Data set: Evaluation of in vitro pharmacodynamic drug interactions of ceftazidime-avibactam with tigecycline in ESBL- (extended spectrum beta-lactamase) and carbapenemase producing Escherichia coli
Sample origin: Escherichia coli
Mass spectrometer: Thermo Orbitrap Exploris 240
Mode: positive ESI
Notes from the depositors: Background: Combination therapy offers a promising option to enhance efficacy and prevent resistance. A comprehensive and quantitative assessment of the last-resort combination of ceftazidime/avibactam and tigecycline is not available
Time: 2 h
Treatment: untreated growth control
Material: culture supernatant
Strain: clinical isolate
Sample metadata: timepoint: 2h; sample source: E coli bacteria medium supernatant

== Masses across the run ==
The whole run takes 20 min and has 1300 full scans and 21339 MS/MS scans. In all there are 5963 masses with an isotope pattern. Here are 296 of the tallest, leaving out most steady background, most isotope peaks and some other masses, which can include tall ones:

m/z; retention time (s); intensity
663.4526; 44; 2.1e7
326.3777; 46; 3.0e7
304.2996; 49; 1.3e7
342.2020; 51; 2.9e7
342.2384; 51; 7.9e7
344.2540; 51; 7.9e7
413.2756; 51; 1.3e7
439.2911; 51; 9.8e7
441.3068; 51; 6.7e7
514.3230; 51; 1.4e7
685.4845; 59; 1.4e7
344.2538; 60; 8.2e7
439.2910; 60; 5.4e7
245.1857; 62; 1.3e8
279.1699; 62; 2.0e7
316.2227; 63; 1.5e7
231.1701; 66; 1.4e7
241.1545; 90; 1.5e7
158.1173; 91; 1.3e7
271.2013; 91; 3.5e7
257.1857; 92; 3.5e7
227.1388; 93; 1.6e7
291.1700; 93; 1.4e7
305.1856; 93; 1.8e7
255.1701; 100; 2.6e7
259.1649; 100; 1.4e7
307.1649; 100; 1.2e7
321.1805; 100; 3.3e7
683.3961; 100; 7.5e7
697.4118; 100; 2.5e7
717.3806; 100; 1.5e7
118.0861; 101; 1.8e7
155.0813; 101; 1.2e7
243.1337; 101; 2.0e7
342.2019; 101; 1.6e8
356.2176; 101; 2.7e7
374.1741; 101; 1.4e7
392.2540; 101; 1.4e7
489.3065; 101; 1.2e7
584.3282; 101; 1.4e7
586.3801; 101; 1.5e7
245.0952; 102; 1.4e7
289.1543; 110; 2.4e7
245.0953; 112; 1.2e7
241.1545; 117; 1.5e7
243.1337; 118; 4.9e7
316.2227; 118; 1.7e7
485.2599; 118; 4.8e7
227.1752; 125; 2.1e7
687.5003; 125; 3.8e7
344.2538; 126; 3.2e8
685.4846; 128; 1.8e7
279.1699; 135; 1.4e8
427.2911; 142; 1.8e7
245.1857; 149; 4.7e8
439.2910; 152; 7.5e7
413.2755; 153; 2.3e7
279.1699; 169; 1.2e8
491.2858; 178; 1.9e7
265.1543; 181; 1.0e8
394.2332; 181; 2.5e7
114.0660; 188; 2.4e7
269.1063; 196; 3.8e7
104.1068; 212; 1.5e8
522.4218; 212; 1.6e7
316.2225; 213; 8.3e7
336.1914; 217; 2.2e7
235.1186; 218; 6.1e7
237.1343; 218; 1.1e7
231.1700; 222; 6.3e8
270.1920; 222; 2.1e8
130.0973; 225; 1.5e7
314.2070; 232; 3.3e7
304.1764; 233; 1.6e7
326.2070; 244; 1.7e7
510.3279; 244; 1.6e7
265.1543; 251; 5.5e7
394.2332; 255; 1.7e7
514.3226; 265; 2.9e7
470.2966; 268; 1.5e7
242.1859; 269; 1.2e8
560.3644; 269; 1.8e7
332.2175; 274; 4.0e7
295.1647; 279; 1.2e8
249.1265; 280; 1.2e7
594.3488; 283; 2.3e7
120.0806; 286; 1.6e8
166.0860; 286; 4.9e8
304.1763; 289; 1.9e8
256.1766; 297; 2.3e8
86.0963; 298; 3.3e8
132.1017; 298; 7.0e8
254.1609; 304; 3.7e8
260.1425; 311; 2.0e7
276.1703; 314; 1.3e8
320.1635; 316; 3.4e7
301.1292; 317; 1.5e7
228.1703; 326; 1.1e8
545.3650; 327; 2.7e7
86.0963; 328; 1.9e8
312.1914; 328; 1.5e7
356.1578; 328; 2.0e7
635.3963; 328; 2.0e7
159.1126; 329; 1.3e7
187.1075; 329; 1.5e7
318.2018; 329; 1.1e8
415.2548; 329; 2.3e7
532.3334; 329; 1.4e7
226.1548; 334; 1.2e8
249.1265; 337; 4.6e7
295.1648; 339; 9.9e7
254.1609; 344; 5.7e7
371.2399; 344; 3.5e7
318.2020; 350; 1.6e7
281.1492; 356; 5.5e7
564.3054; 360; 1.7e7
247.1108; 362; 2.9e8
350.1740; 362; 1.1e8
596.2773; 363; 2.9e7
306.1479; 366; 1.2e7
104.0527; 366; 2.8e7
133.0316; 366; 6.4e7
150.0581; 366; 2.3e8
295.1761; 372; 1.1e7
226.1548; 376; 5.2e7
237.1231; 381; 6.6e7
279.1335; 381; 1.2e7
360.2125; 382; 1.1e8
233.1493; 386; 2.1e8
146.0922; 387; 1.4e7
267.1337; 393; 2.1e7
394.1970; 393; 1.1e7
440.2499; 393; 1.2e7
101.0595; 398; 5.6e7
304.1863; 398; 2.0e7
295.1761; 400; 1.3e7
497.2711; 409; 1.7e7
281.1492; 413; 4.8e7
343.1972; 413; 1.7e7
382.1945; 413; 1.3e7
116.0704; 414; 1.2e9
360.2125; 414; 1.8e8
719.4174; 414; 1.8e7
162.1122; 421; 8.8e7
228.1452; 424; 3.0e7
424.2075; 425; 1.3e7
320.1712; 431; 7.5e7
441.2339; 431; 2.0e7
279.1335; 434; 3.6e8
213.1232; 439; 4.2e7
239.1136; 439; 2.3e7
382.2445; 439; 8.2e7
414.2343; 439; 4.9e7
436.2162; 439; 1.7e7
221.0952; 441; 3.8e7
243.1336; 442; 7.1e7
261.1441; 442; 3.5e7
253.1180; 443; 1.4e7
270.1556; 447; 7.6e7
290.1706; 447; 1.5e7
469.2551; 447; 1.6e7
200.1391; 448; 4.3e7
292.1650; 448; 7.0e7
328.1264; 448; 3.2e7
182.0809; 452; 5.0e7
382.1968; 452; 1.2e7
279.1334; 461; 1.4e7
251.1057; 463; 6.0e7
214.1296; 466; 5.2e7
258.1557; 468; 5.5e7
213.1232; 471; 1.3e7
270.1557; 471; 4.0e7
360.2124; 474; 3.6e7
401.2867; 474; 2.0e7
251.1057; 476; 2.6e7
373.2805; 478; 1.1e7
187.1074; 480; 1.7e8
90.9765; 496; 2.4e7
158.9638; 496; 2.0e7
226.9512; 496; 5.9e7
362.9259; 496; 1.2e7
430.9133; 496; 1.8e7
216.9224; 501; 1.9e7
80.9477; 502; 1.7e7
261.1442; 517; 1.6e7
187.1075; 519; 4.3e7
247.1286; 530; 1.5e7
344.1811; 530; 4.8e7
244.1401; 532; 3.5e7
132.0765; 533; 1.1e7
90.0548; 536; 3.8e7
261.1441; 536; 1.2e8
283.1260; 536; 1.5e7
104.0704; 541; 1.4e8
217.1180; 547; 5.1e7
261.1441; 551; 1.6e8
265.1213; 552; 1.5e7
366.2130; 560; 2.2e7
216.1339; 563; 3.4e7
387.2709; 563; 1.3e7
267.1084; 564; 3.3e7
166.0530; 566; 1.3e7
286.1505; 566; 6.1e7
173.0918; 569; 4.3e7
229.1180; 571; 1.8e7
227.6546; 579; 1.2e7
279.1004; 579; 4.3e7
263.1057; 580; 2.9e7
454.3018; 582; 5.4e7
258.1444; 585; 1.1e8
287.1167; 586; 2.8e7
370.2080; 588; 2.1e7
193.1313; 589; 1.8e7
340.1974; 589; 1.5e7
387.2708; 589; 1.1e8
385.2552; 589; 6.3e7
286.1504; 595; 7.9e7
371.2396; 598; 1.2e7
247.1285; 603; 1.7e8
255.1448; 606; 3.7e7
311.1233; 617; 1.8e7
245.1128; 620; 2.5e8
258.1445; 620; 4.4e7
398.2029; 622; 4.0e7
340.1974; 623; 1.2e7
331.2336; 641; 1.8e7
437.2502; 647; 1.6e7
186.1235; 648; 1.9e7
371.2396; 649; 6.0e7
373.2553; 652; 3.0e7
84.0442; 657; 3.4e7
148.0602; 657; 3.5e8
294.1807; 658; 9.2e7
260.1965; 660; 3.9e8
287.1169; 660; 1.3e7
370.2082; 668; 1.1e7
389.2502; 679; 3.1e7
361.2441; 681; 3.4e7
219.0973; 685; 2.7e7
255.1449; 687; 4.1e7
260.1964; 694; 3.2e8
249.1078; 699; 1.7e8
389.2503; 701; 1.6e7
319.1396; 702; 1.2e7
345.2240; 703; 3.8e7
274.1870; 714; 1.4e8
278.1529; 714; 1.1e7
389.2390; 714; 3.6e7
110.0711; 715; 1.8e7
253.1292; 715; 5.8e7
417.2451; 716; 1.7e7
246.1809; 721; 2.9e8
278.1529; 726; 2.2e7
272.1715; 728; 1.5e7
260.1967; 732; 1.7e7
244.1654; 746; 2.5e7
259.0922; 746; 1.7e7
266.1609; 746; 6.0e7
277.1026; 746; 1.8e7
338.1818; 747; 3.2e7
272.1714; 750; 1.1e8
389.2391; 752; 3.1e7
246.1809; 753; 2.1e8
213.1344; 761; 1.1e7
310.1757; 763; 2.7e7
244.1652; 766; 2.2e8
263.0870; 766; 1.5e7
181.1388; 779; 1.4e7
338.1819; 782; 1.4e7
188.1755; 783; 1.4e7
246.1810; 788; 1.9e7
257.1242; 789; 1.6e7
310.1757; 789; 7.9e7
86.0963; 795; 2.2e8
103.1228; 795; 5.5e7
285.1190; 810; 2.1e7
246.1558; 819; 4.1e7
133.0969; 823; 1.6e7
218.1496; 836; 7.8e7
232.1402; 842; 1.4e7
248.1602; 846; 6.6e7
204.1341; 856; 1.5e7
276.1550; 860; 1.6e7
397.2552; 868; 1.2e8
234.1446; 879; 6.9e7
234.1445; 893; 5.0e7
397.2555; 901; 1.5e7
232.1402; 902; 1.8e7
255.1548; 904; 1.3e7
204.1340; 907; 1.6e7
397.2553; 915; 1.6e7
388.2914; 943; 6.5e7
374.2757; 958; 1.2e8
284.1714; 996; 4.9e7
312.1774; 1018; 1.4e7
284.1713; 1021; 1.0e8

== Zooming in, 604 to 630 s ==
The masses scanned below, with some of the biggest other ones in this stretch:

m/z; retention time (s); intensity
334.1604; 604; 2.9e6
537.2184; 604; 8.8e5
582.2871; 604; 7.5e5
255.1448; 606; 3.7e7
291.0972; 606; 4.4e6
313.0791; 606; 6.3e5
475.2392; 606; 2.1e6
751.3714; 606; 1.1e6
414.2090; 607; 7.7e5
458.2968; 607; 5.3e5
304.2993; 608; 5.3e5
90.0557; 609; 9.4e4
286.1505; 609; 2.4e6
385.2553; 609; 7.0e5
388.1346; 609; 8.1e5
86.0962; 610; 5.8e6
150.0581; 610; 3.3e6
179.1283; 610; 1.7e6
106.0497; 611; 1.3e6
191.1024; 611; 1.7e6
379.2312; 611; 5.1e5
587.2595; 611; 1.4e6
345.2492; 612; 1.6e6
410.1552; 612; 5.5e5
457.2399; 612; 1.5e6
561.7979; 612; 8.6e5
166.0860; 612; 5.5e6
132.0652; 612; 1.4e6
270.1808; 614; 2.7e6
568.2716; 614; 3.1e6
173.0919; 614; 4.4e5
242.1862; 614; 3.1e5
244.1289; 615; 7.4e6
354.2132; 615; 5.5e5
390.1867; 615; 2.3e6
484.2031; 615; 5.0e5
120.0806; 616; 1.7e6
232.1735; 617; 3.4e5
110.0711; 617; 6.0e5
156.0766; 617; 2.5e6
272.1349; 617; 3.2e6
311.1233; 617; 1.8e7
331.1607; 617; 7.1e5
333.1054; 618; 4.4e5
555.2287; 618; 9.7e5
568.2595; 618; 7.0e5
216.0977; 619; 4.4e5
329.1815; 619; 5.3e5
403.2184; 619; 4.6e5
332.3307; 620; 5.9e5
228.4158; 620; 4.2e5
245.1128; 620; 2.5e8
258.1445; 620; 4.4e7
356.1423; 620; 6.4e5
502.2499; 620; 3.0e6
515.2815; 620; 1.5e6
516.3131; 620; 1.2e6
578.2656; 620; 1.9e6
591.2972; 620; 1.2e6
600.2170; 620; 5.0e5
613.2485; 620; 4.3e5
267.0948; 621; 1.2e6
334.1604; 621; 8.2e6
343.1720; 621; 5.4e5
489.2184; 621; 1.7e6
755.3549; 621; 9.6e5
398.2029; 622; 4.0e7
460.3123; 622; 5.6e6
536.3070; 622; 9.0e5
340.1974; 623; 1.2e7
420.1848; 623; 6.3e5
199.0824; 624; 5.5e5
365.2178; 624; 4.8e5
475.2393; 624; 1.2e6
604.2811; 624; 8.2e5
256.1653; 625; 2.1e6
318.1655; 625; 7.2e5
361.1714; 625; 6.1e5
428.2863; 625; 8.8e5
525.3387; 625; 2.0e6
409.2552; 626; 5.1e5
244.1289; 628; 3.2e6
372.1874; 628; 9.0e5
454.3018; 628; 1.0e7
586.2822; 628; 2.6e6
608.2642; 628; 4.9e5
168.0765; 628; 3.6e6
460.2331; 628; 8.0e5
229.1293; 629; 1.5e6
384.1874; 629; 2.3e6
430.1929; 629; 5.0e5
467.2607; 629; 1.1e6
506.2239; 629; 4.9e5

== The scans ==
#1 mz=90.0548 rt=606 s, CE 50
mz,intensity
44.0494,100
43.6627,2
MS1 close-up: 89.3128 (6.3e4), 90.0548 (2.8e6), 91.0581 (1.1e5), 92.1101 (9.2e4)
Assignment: Ion C3H8NO2+, likely [M+H]+ of C3H7NO2; structure open. A better scan would help confirm this.
Fragment ions: 44.0494 = C2H6N+ (CH2O2 lost)

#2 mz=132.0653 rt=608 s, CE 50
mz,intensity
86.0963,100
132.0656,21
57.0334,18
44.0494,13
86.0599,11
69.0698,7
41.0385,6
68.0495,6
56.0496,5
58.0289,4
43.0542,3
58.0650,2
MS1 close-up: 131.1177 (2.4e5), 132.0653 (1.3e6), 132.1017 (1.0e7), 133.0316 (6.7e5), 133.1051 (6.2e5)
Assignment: Ion formula C5H10NO3+; adduct and structure open. Some main peaks are unassigned, so the spectrum may be mixed. The spectrum may be mixed.

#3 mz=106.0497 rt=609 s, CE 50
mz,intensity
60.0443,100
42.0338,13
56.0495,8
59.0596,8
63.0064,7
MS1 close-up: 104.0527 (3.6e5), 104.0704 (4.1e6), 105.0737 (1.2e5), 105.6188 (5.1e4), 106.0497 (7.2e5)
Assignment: Ion C3H8NO3+, likely [M+H]+ of C3H7NO3; structure open. Class: Carboxylic acids and derivatives.
Chance of each structure for C3H7NO3 [M+H]+: SERINE, NC(CO)C(=O)O: 0.37; other: 0.63
Fragment ions: 60.0443 = C2H6NO+ (CH2O2 lost); 42.0338 = C2H4N+ (CH2O2 + H2O lost)

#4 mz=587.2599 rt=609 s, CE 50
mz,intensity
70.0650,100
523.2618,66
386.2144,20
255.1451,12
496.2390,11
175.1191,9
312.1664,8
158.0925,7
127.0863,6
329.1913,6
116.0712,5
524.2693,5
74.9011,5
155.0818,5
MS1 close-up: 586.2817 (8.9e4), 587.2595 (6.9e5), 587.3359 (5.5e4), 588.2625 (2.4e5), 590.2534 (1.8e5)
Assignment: Ion C23H39N8O8S+, likely [M+H]+ of C23H38N8O8S; structure open.
Chance of each structure for C23H38N8O8S [M+H]+: CS(=O)CCC(NC(=O)C1CCC(=O)N1)C(=O)NCC(=O)N1CCCC1C(=O)NC(CCCNC(=N)N)C(=O)O (in silico): 0.16; other: 0.84
Fragment ions: 523.2618 = C22H35N8O7+ (CH4OS lost); 496.2390 = C22H34N5O8+ (CH5N3S lost); 386.2144 = C15H28N7O5+; 329.1913 = C12H29N2O8+; 312.1664 = C13H22N5O4+; 255.1451 = C11H19N4O3+; 175.1191 = C6H15N4O2+; 158.0925 = C6H12N3O2+; 155.0818 = C7H11N2O2+; 127.0863 = C6H11N2O+; 116.0712 = C5H10NO2+; 70.0650 = C4H8N+

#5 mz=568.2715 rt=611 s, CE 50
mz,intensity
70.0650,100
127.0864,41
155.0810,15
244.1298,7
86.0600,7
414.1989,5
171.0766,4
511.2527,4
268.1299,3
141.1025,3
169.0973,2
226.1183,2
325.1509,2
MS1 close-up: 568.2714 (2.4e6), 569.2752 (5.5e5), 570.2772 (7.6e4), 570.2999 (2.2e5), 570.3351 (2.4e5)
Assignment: Ion C24H38N7O9+, likely [M+H]+ of C24H37N7O9; structure open. Class: Polypeptides.
Chance of each structure for C24H37N7O9 [M+H]+: CC(NC(=O)C1CCCN1C(=O)CNC(=O)C1CC(O)CN1C(=O)C1CCCN1C(=O)CN)C(=O)NCC(=O)O (in silico): 0.18; other: 0.82
Fragment ions: 414.1989 = C17H28N5O7+; 155.0810 = C7H11N2O2+; 127.0864 = C6H11N2O+; 86.0600 = C4H8NO+; 70.0650 = C4H8N+

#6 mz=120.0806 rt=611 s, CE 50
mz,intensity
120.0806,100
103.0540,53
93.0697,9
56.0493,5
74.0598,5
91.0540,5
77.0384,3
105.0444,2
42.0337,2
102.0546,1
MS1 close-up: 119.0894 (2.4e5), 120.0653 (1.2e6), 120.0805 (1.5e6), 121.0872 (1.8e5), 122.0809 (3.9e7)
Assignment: Ion formula C8H10N+; adduct and structure open.
Fragment ions: 120.0806 = precursor; 103.0540 = C8H7+ (NH3 lost); 93.0697 = C7H9+ (HCN lost); 91.0540 = C7H7+ (CH3N lost); 77.0384 = C6H5+ (C2H5N lost); 56.0493 = C3H6N+ (C5H4 lost)

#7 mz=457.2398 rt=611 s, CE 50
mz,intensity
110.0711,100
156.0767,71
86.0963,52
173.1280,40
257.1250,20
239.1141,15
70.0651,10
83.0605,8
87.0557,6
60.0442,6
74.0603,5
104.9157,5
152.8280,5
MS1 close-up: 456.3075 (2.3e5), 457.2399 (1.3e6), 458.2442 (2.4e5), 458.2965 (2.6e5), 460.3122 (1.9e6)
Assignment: Ion C19H33N6O7+, likely [M+H]+ of C19H32N6O7; structure open. Class: Polypeptides.
Chance of each structure for C19H32N6O7 [M+H]+: CC(C)CC(NC(=O)C(N)CO)C(=O)NC(C(=O)NC(Cc1cnc[nH]1)C(=O)O)C(C)O (in silico): 0.07; CCC(C)C(NC(=O)C(N)CO)C(=O)NC(C(=O)NC(Cc1cnc[nH]1)C(=O)O)C(C)O (in silico): 0.06; other: 0.87
Fragment ions: 257.1250 = C10H17N4O4+; 239.1141 = C10H15N4O3+; 173.1280 = C8H17N2O2+; 156.0767 = C6H10N3O2+; 110.0711 = C5H8N3+; 87.0557 = C3H7N2O+; 86.0963 = C5H12N+; 83.0605 = C4H7N2+; 74.0603 = C3H8NO+; 70.0651 = C4H8N+; 60.0442 = C2H6NO+

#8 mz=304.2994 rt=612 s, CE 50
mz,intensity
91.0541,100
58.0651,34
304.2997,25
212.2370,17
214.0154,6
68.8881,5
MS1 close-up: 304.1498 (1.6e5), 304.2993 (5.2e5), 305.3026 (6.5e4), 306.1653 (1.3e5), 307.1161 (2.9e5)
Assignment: [M]+ of C21H38N: Benzododecinium, CCCCCCCCCCCC[N+](C)(C)Cc1ccccc1, or an isomer much like it. Class: Benzene and substituted derivatives.
Fragment ions: 304.2997 = precursor; 212.2370 = C14H30N+ (C7H8 lost); 91.0541 = C7H7+; 58.0651 = C3H8N+

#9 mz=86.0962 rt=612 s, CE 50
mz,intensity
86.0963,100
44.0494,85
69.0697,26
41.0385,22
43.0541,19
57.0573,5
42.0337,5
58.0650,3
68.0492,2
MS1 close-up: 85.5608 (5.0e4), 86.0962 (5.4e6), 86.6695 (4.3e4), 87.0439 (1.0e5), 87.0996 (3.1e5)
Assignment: Ion formula C5H12N+; adduct and structure open.
Fragment ions: 86.0963 = precursor; 69.0697 = C5H9+ (NH3 lost); 44.0494 = C2H6N+ (C3H6 lost); 43.0541 = C3H7+ (C2H5N lost); 42.0337 = C2H4N+ (C3H8 lost); 41.0385 = C3H5+ (C2H7N lost)

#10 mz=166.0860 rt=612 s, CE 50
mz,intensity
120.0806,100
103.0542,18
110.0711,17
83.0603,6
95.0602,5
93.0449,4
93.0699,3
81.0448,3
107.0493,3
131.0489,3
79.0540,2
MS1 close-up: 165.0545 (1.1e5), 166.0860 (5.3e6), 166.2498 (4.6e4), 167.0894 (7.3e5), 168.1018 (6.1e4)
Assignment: Ion formula C9H12NO2+; adduct and structure open. Class: Carboxylic acids and derivatives.
Fragment ions: 120.0806 = C8H10N+ (CH2O2 lost); 103.0542 = C8H7+ (CH5NO2 lost)

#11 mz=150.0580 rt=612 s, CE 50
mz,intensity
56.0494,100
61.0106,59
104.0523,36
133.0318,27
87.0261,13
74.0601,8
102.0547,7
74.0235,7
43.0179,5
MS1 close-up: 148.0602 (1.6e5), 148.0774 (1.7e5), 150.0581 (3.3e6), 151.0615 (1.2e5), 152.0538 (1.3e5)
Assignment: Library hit: Methionine; C5H11NO2S; [M+H]+; CSCCC(N)C(=O)O. Isomers are not excluded. Compound class: Organic acids and derivatives / Carboxylic acids and derivatives.
Fragment ions: 133.0318 = C5H9O2S+ (NH3 lost); 104.0523 = C4H10NS+ (CH2O2 lost); 102.0547 = C4H8NO2+ (CH4S lost); 87.0261 = C4H7S+ (CH5NO2 lost); 74.0601 = C3H8NO+ (C2H4OS lost); 74.0235 = C2H4NO2+ (C3H8S lost); 61.0106 = C2H5S+ (C3H7NO2 lost); 56.0494 = C3H6N+ (C2H6O2S lost)

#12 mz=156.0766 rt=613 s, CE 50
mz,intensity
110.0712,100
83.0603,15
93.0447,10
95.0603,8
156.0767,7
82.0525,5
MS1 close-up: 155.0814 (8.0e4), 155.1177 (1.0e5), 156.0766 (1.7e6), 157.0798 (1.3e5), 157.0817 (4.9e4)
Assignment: Putatively histidine (C6H9N3O2, [M+H]+): NC(Cc1cnc[nH]1)C(=O)O. Belongs to Organic acids and derivatives / Carboxylic acids and derivatives.
Fragment ions: 156.0767 = precursor; 110.0712 = C5H8N3+ histidine immonium; 95.0603 = C5H7N2+ (CH3NO2 lost); 93.0447 = C5H5N2+ (CH5NO2 lost); 83.0603 = C4H7N2+ from *Cc1cnc[nH]1

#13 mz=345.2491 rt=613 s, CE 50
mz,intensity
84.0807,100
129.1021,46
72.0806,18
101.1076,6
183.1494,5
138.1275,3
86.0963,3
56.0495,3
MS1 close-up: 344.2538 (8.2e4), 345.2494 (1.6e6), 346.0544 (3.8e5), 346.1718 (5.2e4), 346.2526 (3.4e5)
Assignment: Ion C16H33N4O4+, likely [M+H]+ of C16H32N4O4; structure open. Class: Polypeptides.
Fragment ions: 183.1494 = C10H19N2O+; 129.1021 = C6H13N2O+; 101.1076 = C5H13N2+; 84.0807 = C5H10N+; 72.0806 = C4H10N+

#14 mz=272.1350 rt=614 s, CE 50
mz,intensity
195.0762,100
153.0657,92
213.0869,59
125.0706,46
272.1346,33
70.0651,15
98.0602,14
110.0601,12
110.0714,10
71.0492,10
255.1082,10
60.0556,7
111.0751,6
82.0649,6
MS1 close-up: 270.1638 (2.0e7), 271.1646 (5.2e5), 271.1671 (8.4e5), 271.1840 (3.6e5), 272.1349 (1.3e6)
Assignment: Ion C10H18N5O4+, likely [M+H]+ of C10H17N5O4; structure open.
Chance of each structure for C10H17N5O4 [M+H]+: cyclo(L-arginyl-aspartyl), N=C(N)NCCCC1NC(=O)C(CC(=O)O)NC1=O: 0.39; other: 0.61
Fragment ions: 272.1346 = precursor; 255.1082 = C10H15N4O4+ (NH3 lost); 213.0869 = C9H13N2O4+ (CH5N3 lost); 195.0762 = C9H11N2O3+ (CH7N3O lost); 153.0657 = C7H9N2O2+; 125.0706 = C6H9N2O+; 110.0714 = C5H8N3+; 110.0601 = C6H8NO+; 98.0602 = C5H8NO+; 82.0649 = C5H8N+; 71.0492 = C4H7O+; 70.0651 = C4H8N+

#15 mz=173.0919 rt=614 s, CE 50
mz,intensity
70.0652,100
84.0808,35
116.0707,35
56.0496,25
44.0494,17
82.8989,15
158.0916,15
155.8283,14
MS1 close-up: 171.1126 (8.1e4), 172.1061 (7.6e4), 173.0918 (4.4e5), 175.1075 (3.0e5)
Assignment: [M+H]+ of C7H12N2O3: Glycyl-L-proline, NCC(=O)N1CCCC1C(=O)O, or an isomer much like it.
Fragment ions: 116.0707 = C5H10NO2+ (C2H3NO lost); 84.0808 = C5H10N+ (C2H3NO3 lost); 70.0652 = C4H8N+; 56.0496 = C3H6N+; 44.0494 = C2H6N+

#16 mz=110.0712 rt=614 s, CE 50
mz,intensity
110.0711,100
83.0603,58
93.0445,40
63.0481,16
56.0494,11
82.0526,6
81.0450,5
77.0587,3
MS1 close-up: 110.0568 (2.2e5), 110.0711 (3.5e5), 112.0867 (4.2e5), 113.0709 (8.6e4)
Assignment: Ion formula C5H8N3+; adduct and structure open. Possibly formed in the source.
Fragment ions: 110.0711 = precursor; 93.0445 = C5H5N2+ (NH3 lost); 83.0603 = C4H7N2+ (HCN lost); 81.0450 = C4H5N2+ (CH3N lost); 56.0494 = C3H6N+ (C2H2N2 lost)

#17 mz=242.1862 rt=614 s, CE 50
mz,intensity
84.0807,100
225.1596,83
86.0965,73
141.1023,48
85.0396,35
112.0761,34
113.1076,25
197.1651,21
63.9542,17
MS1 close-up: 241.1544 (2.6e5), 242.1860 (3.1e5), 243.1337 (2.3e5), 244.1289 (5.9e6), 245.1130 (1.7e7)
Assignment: Ion C12H24N3O2+, likely [M+H]+ of C12H23N3O2; structure open.
Chance of each structure for C12H23N3O2 [M+H]+: 3-(4-aminobutyl)-6-(2-methylpropyl)piperazine-2,5-dione, CC(C)CC1NC(=O)C(CCCCN)NC1=O: 0.34; 3-(4-aminobutyl)-6-[(2S)-butan-2-yl]piperazine-2,5-dione, CCC(C)C1NC(=O)C(CCCCN)NC1=O (in silico): 0.12; other: 0.54
Fragment ions: 225.1596 = C12H21N2O2+ (NH3 lost); 197.1651 = C11H21N2O+ (CH3NO lost); 141.1023 = C7H13N2O+; 113.1076 = C6H13N2+; 112.0761 = C6H10NO+; 86.0965 = C5H12N+; 85.0396 = C3H5N2O+; 84.0807 = C5H10N+

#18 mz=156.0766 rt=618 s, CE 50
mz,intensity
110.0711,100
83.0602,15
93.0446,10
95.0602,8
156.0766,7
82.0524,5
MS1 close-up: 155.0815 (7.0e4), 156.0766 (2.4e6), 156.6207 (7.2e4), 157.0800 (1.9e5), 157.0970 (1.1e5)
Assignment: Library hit: histidine; C6H9N3O2; [M+H]+; NC(Cc1cnc[nH]1)C(=O)O.
Fragment ions: 156.0766 = precursor; 110.0711 = C5H8N3+ histidine immonium; 95.0602 = C5H7N2+ (CH3NO2 lost); 93.0446 = C5H5N2+ (CH5NO2 lost); 83.0602 = C4H7N2+ from *Cc1cnc[nH]1

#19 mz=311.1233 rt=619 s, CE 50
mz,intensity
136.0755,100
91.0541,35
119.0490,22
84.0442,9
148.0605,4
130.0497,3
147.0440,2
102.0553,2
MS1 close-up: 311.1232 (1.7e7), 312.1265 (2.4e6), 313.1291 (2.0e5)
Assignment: Likely tyrosylglutamic acid, NC(Cc1ccc(O)cc1)C(=O)NC(CCC(=O)O)C(=O)O or a close isomer (C14H18N2O6, [M+H]+). Class: Carboxylic acids and derivatives.
Fragment ions: 148.0605 = C5H10NO4+; 136.0755 = C8H10NO+; 119.0490 = C8H7O+; 91.0541 = C7H7+; 84.0442 = C4H6NO+

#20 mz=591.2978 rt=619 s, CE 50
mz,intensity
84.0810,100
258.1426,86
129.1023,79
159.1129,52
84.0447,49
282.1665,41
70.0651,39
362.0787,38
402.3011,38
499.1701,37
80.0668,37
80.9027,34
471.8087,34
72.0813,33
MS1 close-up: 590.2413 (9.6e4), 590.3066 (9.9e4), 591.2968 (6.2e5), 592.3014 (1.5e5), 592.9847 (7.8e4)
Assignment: Ion C24H43N6O11+, likely [M+H]+ of C24H42N6O11; structure open.
Fragment ions: 282.1665 = C10H24N3O6+; 258.1426 = C9H18N6O3+•; 159.1129 = C7H15N2O2+; 129.1023 = C6H13N2O+; 84.0810 = C5H10N+; 84.0447 = C4H6NO+; 72.0813 = C4H10N+; 70.0651 = C4H8N+

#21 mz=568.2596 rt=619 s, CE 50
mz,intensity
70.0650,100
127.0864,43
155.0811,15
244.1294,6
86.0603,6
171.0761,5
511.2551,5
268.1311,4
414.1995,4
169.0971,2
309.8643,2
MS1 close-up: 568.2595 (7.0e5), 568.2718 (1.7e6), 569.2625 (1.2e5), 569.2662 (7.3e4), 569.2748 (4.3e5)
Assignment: Small ions: 171.0761 C7H11N2O3+, 155.0811 C7H11N2O2+, 127.0864 C6H11N2O+, 86.0603 C4H8NO+, 70.0650 C4H8N+. Often a marker: 70.0650 (proline immonium); isomers are possible. No confident formula. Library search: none. The spectrum may be mixed.

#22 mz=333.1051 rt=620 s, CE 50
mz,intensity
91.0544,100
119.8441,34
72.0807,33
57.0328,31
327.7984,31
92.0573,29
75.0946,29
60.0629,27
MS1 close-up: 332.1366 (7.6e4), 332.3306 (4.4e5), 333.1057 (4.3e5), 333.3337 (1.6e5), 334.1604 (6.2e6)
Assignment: Elutes with scan 19, and the two masses fit one molecule, C14H18N2O6, as [M+H]+ there and [M+Na]+ here. Likely tyrosylglutamic acid, NC(Cc1ccc(O)cc1)C(=O)NC(CCC(=O)O)C(=O)O or a close isomer (C14H18N2O6, [M+Na]+). Class: Carboxylic acids and derivatives. This ion alone may not settle the call.
Fragment ions: 91.0544 = C7H7+; 72.0807 = C4H10N+; 57.0328 = C3H5O+

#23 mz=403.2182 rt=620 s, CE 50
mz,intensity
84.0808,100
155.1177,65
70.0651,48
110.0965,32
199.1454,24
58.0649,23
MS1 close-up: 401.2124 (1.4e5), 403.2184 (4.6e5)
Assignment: Ion C17H31N4O7+, likely [M+H]+ of C17H30N4O7; structure open. A better scan would help confirm this.
Fragment ions: 155.1177 = C8H15N2O+; 110.0965 = C7H12N+; 84.0808 = C5H10N+; 70.0651 = C4H8N+; 58.0649 = C3H8N+

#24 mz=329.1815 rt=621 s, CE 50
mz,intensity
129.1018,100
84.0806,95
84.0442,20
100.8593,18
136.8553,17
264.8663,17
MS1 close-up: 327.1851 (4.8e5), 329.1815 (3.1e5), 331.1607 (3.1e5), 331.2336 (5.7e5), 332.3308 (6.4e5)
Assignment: Ion formula C14H25N4O5+; adduct and structure open.
Chance of each structure: glutamylalanyllysine, CC(NC(=O)C(N)CCC(=O)O)C(=O)NC(CCCCN)C(=O)O as [M+H-H2O]+: 0.22; PyroGlu-Ala-Lys, CC(NC(=O)C1CCC(=O)N1)C(=O)NC(CCCCN)C(=O)O as [M+H]+: 0.10; other: 0.68
Fragment ions: 129.1018 = C6H13N2O+; 84.0806 = C5H10N+; 84.0442 = C4H6NO+

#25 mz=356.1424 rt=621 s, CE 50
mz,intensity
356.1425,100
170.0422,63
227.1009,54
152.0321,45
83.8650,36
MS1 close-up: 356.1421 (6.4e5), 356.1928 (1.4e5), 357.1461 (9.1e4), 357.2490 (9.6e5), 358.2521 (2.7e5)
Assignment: Ion formula C13H23N3NaO7+; adduct and structure open.
Fragment ions: 356.1425 = precursor; 227.1009 = C8H16N2NaO4+; 170.0422 = C5H9NNaO4+; 152.0321 = C5H7NNaO3+

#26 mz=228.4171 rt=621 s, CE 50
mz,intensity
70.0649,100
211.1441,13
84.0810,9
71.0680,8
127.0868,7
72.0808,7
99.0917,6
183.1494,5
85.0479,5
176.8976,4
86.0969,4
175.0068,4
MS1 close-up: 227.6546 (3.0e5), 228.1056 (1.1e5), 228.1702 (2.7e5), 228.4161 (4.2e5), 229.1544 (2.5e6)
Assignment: No confident formula. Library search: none.

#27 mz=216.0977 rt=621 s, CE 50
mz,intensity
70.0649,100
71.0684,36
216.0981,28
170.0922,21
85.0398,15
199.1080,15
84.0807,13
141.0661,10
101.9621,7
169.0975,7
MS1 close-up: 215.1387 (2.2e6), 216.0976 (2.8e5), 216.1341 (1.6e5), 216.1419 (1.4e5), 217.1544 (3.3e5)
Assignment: Tentative composition C8H14N3O4+. Class: Carboxylic acids and derivatives. The spectrum may be mixed.
Fragment ions: 216.0981 = precursor; 170.0922 = C7H12N3O2+ (CH2O2 lost); 141.0661 = C6H9N2O2+ (C2H5NO2 lost); 85.0398 = C3H5N2O+; 84.0807 = C5H10N+; 70.0649 = C4H8N+

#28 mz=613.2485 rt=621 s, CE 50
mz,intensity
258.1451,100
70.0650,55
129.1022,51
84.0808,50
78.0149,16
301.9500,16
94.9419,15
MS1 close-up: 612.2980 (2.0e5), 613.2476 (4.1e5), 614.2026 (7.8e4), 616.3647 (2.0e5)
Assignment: Small ions: 129.1022 C6H13N2O+, 84.0808 C5H10N+, 70.0650 C4H8N+. Often a marker: 84.0808 (lysine or pipecolate immonium), 70.0650 (proline immonium); isomers are possible. No confident formula. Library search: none.

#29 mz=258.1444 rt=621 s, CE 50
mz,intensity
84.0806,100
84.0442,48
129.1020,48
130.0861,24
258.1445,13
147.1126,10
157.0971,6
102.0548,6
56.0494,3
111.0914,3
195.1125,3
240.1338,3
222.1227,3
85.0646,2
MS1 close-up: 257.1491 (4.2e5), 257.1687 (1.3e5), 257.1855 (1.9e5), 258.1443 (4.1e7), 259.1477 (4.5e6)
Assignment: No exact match. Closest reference: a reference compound, NC(CCCCNC(=O)CCC(N)C(=O)O)C(=O)O ([M+H]+ 276.1554), shifted by -18.0106 (-H2O). Ion formula C11H20N3O4+. Probably water lost: an anhydro form, or an in-source dehydration ion of the same compound; the site is not known. The formula is firmer than the structure.
Fragment ions: 258.1445 = precursor; 240.1338 = C11H18N3O3+ (H2O lost); 195.1125 = C10H15N2O2+ (CH5NO2 lost); 147.1126 = C6H15N2O2+; 130.0861 = C6H12NO2+; 129.1020 = C6H13N2O+; 111.0914 = C6H11N2+; 102.0548 = C4H8NO2+; 84.0806 = C5H10N+; 84.0442 = C4H6NO+; 56.0494 = C3H6N+

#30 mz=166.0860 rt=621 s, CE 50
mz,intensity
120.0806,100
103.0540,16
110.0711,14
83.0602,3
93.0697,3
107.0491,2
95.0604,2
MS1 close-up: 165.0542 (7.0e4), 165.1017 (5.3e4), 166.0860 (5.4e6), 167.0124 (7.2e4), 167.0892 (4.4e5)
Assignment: Ion formula C9H12NO2+; adduct and structure open. Class: Carboxylic acids and derivatives. Possibly formed in the source.
Fragment ions: 120.0806 = C8H10N+ (CH2O2 lost); 103.0540 = C8H7+ (CH5NO2 lost)

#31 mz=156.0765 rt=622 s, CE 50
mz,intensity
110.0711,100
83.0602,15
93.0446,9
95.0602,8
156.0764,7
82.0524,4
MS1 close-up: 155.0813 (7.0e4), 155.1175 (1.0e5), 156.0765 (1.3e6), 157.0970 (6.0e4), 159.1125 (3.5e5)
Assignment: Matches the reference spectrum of histidine. Formula C6H9N3O2, ion [M+H]+, structure NC(Cc1cnc[nH]1)C(=O)O. (Organic acids and derivatives / Carboxylic acids and derivatives).
Fragment ions: 156.0764 = precursor; 110.0711 = C5H8N3+ histidine immonium; 95.0602 = C5H7N2+ (CH3NO2 lost); 93.0446 = C5H5N2+ (CH5NO2 lost); 83.0602 = C4H7N2+ from *Cc1cnc[nH]1

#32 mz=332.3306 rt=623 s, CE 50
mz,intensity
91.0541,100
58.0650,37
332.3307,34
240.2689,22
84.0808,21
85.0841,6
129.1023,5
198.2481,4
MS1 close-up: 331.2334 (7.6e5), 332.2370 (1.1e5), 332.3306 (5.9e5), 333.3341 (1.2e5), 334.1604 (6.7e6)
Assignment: Ion formula C23H42N+; adduct and structure open. Class: Benzene and substituted derivatives.
Fragment ions: 332.3307 = precursor; 240.2689 = C16H34N+ (C7H8 lost); 91.0541 = C7H7+; 84.0808 = C5H10N+; 58.0650 = C3H8N+

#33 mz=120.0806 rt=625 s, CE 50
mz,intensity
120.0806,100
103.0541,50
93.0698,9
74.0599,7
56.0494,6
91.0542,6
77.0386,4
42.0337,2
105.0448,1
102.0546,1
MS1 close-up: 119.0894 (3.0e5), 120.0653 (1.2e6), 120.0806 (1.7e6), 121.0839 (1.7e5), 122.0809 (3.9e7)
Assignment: Ion formula C8H10N+; adduct and structure open. Possibly formed in the source.
Fragment ions: 120.0806 = precursor; 103.0541 = C8H7+ (NH3 lost); 93.0698 = C7H9+ (HCN lost); 91.0542 = C7H7+ (CH3N lost); 77.0386 = C6H5+ (C2H5N lost); 56.0494 = C3H6N+ (C5H4 lost); 42.0337 = C2H4N+ (C6H6 lost)

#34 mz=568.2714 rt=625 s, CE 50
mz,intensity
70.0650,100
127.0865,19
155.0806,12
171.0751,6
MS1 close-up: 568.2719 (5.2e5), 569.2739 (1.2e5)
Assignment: Ion C24H38N7O9+, likely [M+H]+ of C24H37N7O9; structure open. Class: Polypeptides.
Chance of each structure for C24H37N7O9 [M+H]+: CC(NC(=O)C1CCCN1C(=O)CNC(=O)C1CC(O)CN1C(=O)C1CCCN1C(=O)CN)C(=O)NCC(=O)O (in silico): 0.18; other: 0.82
Fragment ions: 155.0806 = C7H11N2O2+; 127.0865 = C6H11N2O+; 70.0650 = C4H8N+

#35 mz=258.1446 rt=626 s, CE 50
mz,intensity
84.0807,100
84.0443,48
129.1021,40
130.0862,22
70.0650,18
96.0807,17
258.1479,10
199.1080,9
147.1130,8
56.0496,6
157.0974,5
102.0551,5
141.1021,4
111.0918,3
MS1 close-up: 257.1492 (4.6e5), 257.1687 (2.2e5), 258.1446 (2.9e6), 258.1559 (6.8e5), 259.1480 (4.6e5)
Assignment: Ion formula C11H20N3O4+; adduct and structure open. Class: Carboxylic acids and derivatives.
Fragment ions: 199.1080 = C9H15N2O3+ (C2H5NO lost); 157.0974 = C7H13N2O2+; 147.1130 = C6H15N2O2+; 130.0862 = C6H12NO2+; 129.1021 = C6H13N2O+; 102.0551 = C4H8NO2+; 96.0807 = C6H10N+; 84.0807 = C5H10N+; 84.0443 = C4H6NO+; 70.0650 = C4H8N+; 56.0496 = C3H6N+

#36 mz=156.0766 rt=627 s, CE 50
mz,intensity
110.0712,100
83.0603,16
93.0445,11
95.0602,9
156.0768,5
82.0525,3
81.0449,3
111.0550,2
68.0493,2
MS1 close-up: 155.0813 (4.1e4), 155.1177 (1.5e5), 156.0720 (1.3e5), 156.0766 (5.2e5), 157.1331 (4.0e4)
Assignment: Level 2: histidine | C6H9N3O2 | [M+H]+ | NC(Cc1cnc[nH]1)C(=O)O.
Fragment ions: 156.0768 = precursor; 111.0550 = C5H7N2O+ (CH3NO lost); 110.0712 = C5H8N3+ histidine immonium; 95.0602 = C5H7N2+ (CH3NO2 lost); 93.0445 = C5H5N2+ (CH5NO2 lost); 83.0603 = C4H7N2+ from *Cc1cnc[nH]1; 81.0449 = C4H5N2+ from *Cc1cnc[nH]1; 68.0493 = C4H6N+ (C2H4N2O2 lost)

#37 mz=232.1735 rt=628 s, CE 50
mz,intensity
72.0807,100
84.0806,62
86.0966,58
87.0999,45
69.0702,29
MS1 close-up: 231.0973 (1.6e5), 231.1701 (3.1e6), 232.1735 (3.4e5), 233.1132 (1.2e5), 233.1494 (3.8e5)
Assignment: [M+H]+ of C11H22N2O3; a weak lead is ValylIsoleucine, CCC(C)C(NC(=O)C(N)C(C)C)C(=O)O or something close to it. Class: Carboxylic acids and derivatives. The selected precursor is its M+1 isotope peak.

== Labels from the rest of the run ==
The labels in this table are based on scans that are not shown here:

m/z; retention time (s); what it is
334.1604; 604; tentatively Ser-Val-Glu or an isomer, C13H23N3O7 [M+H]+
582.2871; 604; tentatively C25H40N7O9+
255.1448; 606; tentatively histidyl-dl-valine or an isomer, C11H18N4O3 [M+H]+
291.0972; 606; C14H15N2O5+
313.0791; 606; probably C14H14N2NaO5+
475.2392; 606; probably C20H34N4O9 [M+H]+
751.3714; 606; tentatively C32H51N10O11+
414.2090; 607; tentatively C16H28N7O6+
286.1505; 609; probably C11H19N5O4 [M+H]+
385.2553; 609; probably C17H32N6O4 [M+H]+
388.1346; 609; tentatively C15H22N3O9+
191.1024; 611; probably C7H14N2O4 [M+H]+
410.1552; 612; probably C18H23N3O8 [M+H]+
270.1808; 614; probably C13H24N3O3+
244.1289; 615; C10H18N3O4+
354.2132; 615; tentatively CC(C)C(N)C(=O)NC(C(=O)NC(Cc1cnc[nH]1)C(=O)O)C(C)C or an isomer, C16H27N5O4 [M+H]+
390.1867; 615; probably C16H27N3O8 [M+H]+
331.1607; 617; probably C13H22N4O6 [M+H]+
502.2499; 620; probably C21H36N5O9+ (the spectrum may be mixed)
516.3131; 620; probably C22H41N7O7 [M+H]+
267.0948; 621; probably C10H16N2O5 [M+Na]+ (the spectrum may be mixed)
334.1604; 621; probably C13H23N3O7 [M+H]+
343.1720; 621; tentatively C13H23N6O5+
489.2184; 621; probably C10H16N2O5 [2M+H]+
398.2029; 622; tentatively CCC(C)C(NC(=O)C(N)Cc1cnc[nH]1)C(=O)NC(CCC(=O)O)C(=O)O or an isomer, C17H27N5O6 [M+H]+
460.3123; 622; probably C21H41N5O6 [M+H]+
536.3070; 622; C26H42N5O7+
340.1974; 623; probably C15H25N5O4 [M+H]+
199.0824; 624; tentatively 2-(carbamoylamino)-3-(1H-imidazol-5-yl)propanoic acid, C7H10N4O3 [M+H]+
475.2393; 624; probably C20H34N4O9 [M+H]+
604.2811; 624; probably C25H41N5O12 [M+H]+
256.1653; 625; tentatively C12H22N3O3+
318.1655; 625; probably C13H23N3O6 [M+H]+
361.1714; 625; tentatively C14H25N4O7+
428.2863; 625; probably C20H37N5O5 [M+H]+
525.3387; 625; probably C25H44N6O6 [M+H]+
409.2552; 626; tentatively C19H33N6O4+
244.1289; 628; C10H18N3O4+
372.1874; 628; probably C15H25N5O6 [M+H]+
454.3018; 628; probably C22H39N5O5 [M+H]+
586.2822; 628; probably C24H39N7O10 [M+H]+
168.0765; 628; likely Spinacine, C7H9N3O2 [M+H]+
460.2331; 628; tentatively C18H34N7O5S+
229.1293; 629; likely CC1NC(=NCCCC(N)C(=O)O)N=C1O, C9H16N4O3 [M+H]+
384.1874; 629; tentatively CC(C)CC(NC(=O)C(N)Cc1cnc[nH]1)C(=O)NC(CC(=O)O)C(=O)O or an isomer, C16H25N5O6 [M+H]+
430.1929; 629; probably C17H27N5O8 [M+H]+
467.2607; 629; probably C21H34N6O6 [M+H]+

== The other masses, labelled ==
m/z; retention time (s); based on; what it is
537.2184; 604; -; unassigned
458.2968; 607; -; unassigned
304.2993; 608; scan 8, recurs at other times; Benzododecinium or an isomer, C21H38N [M]+, usually a lab contaminant (perhaps background, or a peak's tail)
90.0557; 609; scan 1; probably C3H7NO2 [M+H]+
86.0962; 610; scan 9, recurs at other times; C5H12N+ (perhaps background, or a peak's tail)
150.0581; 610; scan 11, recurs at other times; putatively Methionine, C5H11NO2S [M+H]+ (perhaps background, or a peak's tail)
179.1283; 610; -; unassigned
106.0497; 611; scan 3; probably C3H7NO3 [M+H]+
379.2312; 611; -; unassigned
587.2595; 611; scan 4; probably C23H38N8O8S [M+H]+
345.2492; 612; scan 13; probably C16H32N4O4 [M+H]+
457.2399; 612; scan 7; probably C19H32N6O7 [M+H]+
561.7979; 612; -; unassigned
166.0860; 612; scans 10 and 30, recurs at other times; C9H12NO2+ (perhaps background, or a peak's tail)
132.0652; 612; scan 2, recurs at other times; probably C5H10NO3+ (the spectrum may be mixed) (perhaps background, or a peak's tail)
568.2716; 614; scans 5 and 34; probably C24H37N7O9 [M+H]+
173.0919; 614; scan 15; Glycyl-L-proline or an isomer, C7H12N2O3 [M+H]+
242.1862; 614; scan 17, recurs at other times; probably C12H23N3O2 [M+H]+ (perhaps background, or a peak's tail)
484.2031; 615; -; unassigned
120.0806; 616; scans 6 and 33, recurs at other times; C8H10N+ (perhaps background, or a peak's tail)
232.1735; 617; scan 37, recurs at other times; perhaps an isotope peak of C11H23N2O3+ (perhaps background, or a peak's tail)
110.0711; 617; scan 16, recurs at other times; C5H8N3+ (perhaps background, or a peak's tail)
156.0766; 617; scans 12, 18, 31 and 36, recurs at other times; putatively histidine, C6H9N3O2 [M+H]+ (perhaps background, or a peak's tail)
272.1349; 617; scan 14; probably C10H17N5O4 [M+H]+
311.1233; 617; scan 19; likely tyrosylglutamic acid or an isomer, C14H18N2O6 [M+H]+
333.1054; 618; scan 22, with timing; probably [M+Na]+ of the molecule that gives 311.1233 (likely tyrosylglutamic acid or an isomer)
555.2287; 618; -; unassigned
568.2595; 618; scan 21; unassigned
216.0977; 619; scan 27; tentatively C8H14N3O4+ (the spectrum may be mixed)
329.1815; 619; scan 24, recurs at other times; C14H25N4O5+ (perhaps background, or a peak's tail)
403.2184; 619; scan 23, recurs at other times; probably C17H30N4O7 [M+H]+ (perhaps background, or a peak's tail)
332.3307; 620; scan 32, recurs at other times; C23H42N+ (perhaps background, or a peak's tail)
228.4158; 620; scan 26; unassigned
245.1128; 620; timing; probably [M+H]+ of the molecule that gives 267.0948 (C10H16N2O5)
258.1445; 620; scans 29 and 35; C11H20N3O4+
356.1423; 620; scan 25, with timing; probably [M+Na]+ of the molecule that gives 334.1604 (C13H23N3O7)
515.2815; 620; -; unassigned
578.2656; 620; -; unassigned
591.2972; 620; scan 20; probably C24H42N6O11 [M+H]+
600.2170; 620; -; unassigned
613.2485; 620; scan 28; unassigned
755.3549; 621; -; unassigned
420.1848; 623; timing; probably [M+Na]+ of the molecule that gives 398.2029 (C17H27N5O6)
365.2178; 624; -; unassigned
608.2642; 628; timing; probably [M+Na]+ of the molecule that gives 586.2822 (C24H39N7O10)
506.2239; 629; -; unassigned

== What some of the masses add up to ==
- At 617 s, 2 masses probably come from one molecule, likely tyrosylglutamic acid or an isomer (C14H18N2O6): 311.1233 [M+H]+ and 333.1054 [M+Na]+.
- At 621 s, 2 masses probably come from one molecule, C13H23N3O7: 334.1604 [M+H]+ and 356.1423 [M+Na]+.
- At 621 s, 2 masses probably come from one molecule, C10H16N2O5: 267.0948 [M+Na]+ and 245.1128 [M+H]+.
- At 622 s, 2 masses probably come from one molecule, tentatively CCC(C)C(NC(=O)C(N)Cc1cnc[nH]1)C(=O)NC(CCC(=O)O)C(=O)O or an isomer (C17H27N5O6): 398.2029 [M+H]+ and 420.1848 [M+Na]+.
- At 628 s, 2 masses probably come from one molecule, C24H39N7O10: 586.2822 [M+H]+ and 608.2642 [M+Na]+.